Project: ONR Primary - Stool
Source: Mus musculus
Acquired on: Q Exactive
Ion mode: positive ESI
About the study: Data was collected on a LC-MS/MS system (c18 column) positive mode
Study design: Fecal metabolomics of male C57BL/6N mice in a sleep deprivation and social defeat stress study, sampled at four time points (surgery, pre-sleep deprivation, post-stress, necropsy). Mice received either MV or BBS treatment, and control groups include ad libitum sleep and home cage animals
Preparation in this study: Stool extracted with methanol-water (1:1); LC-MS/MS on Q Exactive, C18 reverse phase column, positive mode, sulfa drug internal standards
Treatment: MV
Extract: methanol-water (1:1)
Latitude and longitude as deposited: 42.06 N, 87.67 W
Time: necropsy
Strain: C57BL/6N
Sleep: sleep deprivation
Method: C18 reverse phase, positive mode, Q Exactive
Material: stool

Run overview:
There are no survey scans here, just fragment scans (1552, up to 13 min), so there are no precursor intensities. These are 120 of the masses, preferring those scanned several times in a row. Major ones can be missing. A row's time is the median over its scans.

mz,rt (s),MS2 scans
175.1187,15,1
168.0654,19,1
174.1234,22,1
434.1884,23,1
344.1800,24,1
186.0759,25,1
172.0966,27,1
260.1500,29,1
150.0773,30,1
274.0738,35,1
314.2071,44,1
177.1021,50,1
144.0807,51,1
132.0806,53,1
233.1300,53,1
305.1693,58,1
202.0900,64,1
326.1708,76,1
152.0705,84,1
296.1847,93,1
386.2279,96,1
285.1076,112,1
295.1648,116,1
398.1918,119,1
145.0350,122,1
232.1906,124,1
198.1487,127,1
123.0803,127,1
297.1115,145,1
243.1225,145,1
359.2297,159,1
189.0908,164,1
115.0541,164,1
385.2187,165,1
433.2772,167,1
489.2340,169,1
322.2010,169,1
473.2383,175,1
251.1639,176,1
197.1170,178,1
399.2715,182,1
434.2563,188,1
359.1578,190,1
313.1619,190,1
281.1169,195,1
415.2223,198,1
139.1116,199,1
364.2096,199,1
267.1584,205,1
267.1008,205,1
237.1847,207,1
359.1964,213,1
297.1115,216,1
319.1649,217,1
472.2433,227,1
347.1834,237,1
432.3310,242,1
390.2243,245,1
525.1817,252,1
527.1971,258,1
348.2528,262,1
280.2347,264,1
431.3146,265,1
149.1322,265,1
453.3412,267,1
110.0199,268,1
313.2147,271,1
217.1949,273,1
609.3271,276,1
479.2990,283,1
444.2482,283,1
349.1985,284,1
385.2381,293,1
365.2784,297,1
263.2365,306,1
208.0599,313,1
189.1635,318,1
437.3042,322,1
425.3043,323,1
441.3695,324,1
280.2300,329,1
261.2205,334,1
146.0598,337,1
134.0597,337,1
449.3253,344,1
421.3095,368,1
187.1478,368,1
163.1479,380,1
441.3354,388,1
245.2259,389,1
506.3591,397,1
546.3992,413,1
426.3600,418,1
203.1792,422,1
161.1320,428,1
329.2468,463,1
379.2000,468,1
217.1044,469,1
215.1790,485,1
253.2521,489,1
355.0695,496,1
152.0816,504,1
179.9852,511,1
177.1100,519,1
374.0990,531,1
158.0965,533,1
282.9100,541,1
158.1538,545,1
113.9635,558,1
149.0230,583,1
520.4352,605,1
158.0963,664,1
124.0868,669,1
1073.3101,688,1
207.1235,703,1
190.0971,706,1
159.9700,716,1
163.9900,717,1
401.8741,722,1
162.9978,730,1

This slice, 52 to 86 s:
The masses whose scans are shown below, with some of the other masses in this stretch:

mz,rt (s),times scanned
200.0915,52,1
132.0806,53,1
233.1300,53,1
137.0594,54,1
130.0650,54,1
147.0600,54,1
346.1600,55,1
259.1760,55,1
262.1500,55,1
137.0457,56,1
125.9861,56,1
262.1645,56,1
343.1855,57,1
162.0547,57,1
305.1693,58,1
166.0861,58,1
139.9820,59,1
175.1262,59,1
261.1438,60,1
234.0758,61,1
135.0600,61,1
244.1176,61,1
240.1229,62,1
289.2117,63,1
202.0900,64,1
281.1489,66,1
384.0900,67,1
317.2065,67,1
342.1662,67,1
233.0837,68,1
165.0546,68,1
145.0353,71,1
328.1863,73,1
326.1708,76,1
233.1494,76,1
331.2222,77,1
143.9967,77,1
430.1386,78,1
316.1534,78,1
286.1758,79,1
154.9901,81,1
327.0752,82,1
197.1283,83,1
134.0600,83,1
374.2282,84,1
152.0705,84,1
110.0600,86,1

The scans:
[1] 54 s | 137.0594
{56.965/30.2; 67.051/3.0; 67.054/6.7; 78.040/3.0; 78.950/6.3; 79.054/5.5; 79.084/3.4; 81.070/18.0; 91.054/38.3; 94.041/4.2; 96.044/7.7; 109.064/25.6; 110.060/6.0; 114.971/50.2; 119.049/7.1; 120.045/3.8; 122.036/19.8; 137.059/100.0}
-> Ion formula C8H9O2+; adduct and structure open.
Peak formulas, by exact mass: 67.054 C5H7+; 79.054 C6H7+; 81.070 C6H9+; 91.054 C7H7+; 109.064 C7H9O+; 119.049 C8H7O+; 122.036 C7H6O2+•; 137.059 precursor
Candidates for C8H8O2 [M+H]+, with the chance of each: Phenylacetic acid, O=C(O)Cc1ccccc1: 0.13; 5-[(E)-but-2-enylidene]furan-2-one, CC=CC=C1C=CC(=O)O1: 0.03; something else: 0.84

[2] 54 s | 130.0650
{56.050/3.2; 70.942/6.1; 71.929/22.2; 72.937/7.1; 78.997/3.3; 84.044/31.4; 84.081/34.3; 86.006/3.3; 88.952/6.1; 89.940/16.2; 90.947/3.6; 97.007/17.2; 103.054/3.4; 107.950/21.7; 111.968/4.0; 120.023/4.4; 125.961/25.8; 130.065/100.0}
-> Tentative composition C9H8N+. May be an in-source fragment. Much of the strong signal is not assigned to this ion.

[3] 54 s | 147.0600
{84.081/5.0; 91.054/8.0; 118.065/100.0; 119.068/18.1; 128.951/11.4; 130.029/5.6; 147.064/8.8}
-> Unknown.

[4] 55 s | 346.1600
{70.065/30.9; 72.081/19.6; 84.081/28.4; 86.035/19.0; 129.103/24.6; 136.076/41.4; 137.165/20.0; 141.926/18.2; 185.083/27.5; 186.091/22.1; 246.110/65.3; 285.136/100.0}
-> Fragments with one fitting formula: 136.076 C8H10NO+, 129.103 C6H13N2O+, 84.081 C5H10N+, 72.081 C4H10N+, 70.065 C4H8N+. Possible markers: 136.076 (tyrosine immonium), 84.081 (lysine or pipecolate immonium), 70.065 (proline immonium).

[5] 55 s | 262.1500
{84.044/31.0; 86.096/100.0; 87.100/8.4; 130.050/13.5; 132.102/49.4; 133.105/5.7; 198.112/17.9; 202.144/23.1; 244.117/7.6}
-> Not annotated.

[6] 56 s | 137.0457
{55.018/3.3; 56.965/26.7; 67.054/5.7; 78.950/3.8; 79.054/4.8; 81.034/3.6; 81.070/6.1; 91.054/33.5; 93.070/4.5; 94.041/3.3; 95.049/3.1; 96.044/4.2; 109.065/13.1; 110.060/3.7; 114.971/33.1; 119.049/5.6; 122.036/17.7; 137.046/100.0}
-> Ion C5H5N4O+, likely [M+H]+ of C5H4N4O; structure open.

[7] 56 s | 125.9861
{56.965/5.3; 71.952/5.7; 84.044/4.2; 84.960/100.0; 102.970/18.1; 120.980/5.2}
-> Likely calcium adduct ion: CaC3H4NO2+.

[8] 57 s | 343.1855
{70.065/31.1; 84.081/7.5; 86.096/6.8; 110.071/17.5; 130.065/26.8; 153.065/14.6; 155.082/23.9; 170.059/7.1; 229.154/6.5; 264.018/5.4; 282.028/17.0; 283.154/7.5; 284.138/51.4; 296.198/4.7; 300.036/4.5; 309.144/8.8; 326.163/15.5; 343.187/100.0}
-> [M+H]+ of C17H22N6O2; a weak lead is NC(N)=NCCCC1NC(=O)C(Cc2c[nH]c3ccccc23)NC1=O or something close to it.
Peak formulas, by exact mass: 70.065 C4H8N+; 84.081 C5H10N+; 86.096 C5H12N+; 110.071 C5H8N3+; 130.065 C9H8N+; 153.065 C7H9N2O2+; 155.082 C7H11N2O2+; 170.059 C9H6N4+•; 283.154 C16H19N4O+; 284.138 C16H18N3O2+; 309.144 C16H17N6O+; 343.187 precursor

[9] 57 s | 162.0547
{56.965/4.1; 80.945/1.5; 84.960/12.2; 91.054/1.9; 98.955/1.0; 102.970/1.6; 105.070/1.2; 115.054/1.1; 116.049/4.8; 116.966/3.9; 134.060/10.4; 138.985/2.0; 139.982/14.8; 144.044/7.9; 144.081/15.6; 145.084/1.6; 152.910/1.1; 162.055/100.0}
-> Ion formula C9H8NO2+; adduct and structure open. A better scan would help confirm this.

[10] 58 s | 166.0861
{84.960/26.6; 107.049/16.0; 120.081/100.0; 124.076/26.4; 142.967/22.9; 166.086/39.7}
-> Tentatively Phenylalanine, NC(Cc1ccccc1)C(=O)O (C9H11NO2, [M+H]+).
Peak formulas, by exact mass: 107.049 C7H7O+; 120.081 C8H10N+; 124.076 C7H10NO+; 166.086 precursor
Candidates for C9H11NO2 [M+H]+, with the chance of each: Phenylalanine, NC(Cc1ccccc1)C(=O)O: 0.68; something else: 0.32

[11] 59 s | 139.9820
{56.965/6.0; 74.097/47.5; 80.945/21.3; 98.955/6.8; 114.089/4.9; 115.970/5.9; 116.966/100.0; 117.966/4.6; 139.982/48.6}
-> Likely inorganic or metal-containing ion.

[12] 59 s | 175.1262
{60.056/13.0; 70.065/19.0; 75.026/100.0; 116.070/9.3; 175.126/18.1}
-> Tentative composition C8H19N2S+.
Peak formulas, by exact mass: 70.065 C4H8N+; 75.026 C3H7S+; 175.126 precursor

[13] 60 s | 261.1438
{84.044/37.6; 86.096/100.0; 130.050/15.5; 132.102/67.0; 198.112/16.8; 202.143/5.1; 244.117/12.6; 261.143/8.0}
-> C11H20N2O5, seen as [M+H]+. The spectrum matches gamma-Glutamylleucine, CC(C)CC(NC(=O)CCC(N)C(=O)O)C(=O)O (MSI level 2). No standard was run, so an isomer is possible.
Peak formulas, by exact mass: 84.044 C4H6NO+; 86.096 C5H12N+; 130.050 C5H8NO3+; 132.102 C6H14NO2+; 198.112 C10H16NO3+; 244.117 C11H18NO5+; 261.143 precursor

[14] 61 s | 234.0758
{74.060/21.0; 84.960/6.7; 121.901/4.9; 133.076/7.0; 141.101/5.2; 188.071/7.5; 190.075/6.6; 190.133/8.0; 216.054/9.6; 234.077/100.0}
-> Tentative composition C12H12NO4+.

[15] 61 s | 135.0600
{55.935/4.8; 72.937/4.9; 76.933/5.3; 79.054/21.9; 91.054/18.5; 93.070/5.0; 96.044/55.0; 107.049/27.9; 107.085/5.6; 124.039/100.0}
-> Unassigned.

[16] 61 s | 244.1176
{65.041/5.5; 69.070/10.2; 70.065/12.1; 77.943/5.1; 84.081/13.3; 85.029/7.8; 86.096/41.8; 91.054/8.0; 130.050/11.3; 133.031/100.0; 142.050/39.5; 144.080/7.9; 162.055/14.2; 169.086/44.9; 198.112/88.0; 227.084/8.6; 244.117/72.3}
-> Elutes with scan 13, and the two masses fit one molecule, C11H20N2O5, as [M+H]+ there and [M+H-NH3]+ here. That would make the ion C11H18NO5+.
Peak formulas, by exact mass: 69.070 C5H9+; 70.065 C4H8N+; 84.081 C5H10N+; 85.029 C4H5O2+; 86.096 C5H12N+; 91.054 C7H7+; 130.050 C5H8NO3+; 142.050 C6H8NO3+; 144.080 C10H10N+; 162.055 C9H8NO2+; 169.086 C9H13O3+; 198.112 C10H16NO3+; 244.117 precursor

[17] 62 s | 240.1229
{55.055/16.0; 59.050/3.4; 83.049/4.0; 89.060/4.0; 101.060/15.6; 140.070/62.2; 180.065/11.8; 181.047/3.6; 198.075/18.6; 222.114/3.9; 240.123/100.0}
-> Tentative composition C12H18NO4+. A better scan would help confirm this.
Peak formulas, by exact mass: 55.055 C4H7+; 59.050 C3H7O+; 83.049 C5H7O+; 89.060 C4H9O2+; 101.060 C5H9O2+; 140.070 C7H10NO2+; 180.065 C9H10NO3+; 240.123 precursor

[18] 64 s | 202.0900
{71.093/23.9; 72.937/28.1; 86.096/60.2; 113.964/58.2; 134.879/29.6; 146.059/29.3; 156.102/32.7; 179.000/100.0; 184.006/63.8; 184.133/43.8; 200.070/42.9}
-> Fragments with one fitting formula: 156.102 C8H14NO2+, 86.096 C5H12N+. Possible markers: 86.096 (leucine or isoleucine immonium).

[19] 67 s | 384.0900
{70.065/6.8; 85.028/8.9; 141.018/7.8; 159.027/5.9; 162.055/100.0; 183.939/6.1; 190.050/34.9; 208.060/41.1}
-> Ion C16H18NO10+, likely [M+H]+ of C16H17NO10; structure open.
Peak formulas, by exact mass: 70.065 C4H8N+; 85.028 C4H5O2+; 141.018 C6H5O4+; 162.055 C9H8NO2+; 190.050 C10H8NO3+; 208.060 C10H10NO4+

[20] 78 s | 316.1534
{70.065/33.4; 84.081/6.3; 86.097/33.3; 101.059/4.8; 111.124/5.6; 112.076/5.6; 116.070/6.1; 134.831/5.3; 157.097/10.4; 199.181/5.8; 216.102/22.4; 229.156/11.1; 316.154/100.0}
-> Tentative composition C18H22NO4+. A better scan would help confirm this.
Peak formulas, by exact mass: 70.065 C4H8N+; 84.081 C5H10N+; 86.097 C5H12N+; 101.059 C5H9O2+; 112.076 C6H10NO+; 116.070 C5H10NO2+; 216.102 C13H14NO2+; 316.154 precursor

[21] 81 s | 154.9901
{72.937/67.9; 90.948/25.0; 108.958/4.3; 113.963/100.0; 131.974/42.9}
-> Likely inorganic or metal-containing ion.

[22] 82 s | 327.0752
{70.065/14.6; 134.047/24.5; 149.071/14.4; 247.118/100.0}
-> Tentative composition C12H15N4O5S+.
Peak formulas, by exact mass: 70.065 C4H8N+; 134.047 C7H6N2O+•; 149.071 C8H9N2O+; 247.118 C12H15N4O2+

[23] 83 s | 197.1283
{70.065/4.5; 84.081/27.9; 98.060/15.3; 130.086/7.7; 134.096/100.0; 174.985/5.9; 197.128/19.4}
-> Likely alpha-Amino-1H-pyrrole-1-hexanoic acid, NC(CCCCn1cccc1)C(=O)O (C10H16N2O2, [M+H]+).
Peak formulas, by exact mass: 70.065 C4H8N+; 84.081 C5H10N+; 98.060 C5H8NO+; 130.086 C6H12NO2+; 134.096 C9H12N+; 197.128 precursor
Candidates for C10H16N2O2 [M+H]+, with the chance of each: alpha-Amino-1H-pyrrole-1-hexanoic acid, NC(CCCCn1cccc1)C(=O)O: 0.71; something else: 0.29

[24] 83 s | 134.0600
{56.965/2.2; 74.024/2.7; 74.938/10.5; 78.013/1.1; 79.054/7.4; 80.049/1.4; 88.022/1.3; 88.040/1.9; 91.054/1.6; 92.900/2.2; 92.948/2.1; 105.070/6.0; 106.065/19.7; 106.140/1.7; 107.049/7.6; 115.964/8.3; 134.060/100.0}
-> Tentative composition C8H8NO+.
Peak formulas, by exact mass: 79.054 C6H7+; 80.049 C5H6N+; 91.054 C7H7+; 106.065 C7H8N+; 107.049 C7H7O+; 134.060 precursor
Candidates, with the chance of each: Phenylglycine, NC(C(=O)O)c1ccccc1 as [M+H-H2O]+: 0.15; 1,2,3,6-Tetrahydrophthalimide, O=C1NC(=O)C2CC=CCC12 as [M+H-H2O]+: 0.05; Mandelonitrile, N#CC(O)c1ccccc1 as [M+H]+: 0.03; something else: 0.77

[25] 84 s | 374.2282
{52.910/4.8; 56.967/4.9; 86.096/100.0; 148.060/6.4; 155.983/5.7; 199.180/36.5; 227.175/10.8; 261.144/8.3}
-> Ion C17H32N3O6+, likely [M+H]+ of C17H31N3O6; structure open.
Peak formulas, by exact mass: 86.096 C5H12N+; 148.060 C5H10NO4+; 199.180 C11H23N2O+; 227.175 C12H23N2O2+; 261.144 C11H21N2O5+
Candidates for C17H31N3O6 [M+H]+, with the chance of each: Ile-Ile-Glu, CCC(C)C(N)C(=O)NC(C(=O)NC(CCC(=O)O)C(=O)O)C(C)CC: 0.06; Leu-Leu-Glu, CC(C)CC(N)C(=O)NC(CC(C)C)C(=O)NC(CCC(=O)O)C(=O)O: 0.06; Ile-Leu-Glu, CCC(C)C(N)C(=O)NC(CC(C)C)C(=O)NC(CCC(=O)O)C(=O)O: 0.05; something else: 0.83

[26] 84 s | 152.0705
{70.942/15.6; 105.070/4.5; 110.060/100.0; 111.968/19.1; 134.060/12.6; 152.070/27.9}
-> Tentatively Acetaminophen, CC(=O)Nc1ccc(O)cc1 (C8H9NO2, [M+H]+).
Peak formulas, by exact mass: 110.060 C6H8NO+; 134.060 C8H8NO+; 152.070 precursor
Candidates for C8H9NO2 [M+H]+, with the chance of each: Acetaminophen, CC(=O)Nc1ccc(O)cc1: 0.54; 2-Acetamidophenol, CC(=O)Nc1ccccc1O: 0.05; something else: 0.41

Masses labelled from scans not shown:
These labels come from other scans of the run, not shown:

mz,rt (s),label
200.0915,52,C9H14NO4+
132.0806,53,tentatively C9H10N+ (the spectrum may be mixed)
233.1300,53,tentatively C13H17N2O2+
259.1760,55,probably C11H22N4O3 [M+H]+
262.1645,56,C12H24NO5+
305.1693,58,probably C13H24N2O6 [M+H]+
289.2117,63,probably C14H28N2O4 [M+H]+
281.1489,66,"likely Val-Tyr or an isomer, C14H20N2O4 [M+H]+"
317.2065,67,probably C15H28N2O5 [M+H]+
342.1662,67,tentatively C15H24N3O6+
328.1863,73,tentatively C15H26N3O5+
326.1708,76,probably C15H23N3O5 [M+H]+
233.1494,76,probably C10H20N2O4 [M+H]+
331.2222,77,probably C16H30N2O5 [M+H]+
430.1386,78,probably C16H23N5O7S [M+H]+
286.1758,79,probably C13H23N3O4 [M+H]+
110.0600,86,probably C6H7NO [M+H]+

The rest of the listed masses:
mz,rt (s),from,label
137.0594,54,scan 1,C8H9O2+
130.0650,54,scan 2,tentatively C9H8N+ (the spectrum may be mixed)
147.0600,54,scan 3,unlabelled
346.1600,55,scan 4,unlabelled
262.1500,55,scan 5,unlabelled
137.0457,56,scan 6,probably C5H4N4O [M+H]+
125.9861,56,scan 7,probably a calcium adduct ion
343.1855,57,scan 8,"tentatively NC(N)=NCCCC1NC(=O)C(Cc2c[nH]c3ccccc23)NC1=O or an isomer, C17H22N6O2 [M+H]+"
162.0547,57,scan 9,probably C9H8NO2+
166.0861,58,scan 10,"tentatively Phenylalanine, C9H11NO2 [M+H]+"
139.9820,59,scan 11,probably an inorganic or metal-containing ion
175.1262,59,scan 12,tentatively C8H19N2S+
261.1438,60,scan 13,"putatively gamma-Glutamylleucine or an isomer, C11H20N2O5 [M+H]+"
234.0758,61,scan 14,tentatively C12H12NO4+
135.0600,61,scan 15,unlabelled
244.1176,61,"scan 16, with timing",probably [M+H-NH3]+ of the molecule that gives 261.1438 (putatively gamma-Glutamylleucine or an isomer)
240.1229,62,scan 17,tentatively C12H18NO4+
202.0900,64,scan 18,unlabelled
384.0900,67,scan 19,probably C16H17NO10 [M+H]+
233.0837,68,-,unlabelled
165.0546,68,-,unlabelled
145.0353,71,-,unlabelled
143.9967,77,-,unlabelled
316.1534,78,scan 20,tentatively C18H22NO4+
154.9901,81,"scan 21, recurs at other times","probably an inorganic or metal-containing ion (perhaps background, or a peak's tail)"
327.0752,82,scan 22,tentatively C12H15N4O5S+
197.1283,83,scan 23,"likely alpha-Amino-1H-pyrrole-1-hexanoic acid, C10H16N2O2 [M+H]+"
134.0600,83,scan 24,tentatively C8H8NO+
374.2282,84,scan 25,probably C17H31N3O6 [M+H]+
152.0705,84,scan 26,"tentatively Acetaminophen, C8H9NO2 [M+H]+"

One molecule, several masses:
- At 60 s, 2 masses probably come from one molecule, putatively gamma-Glutamylleucine or an isomer (C11H20N2O5): 261.1438 [M+H]+ and 244.1176 [M+H-NH3]+.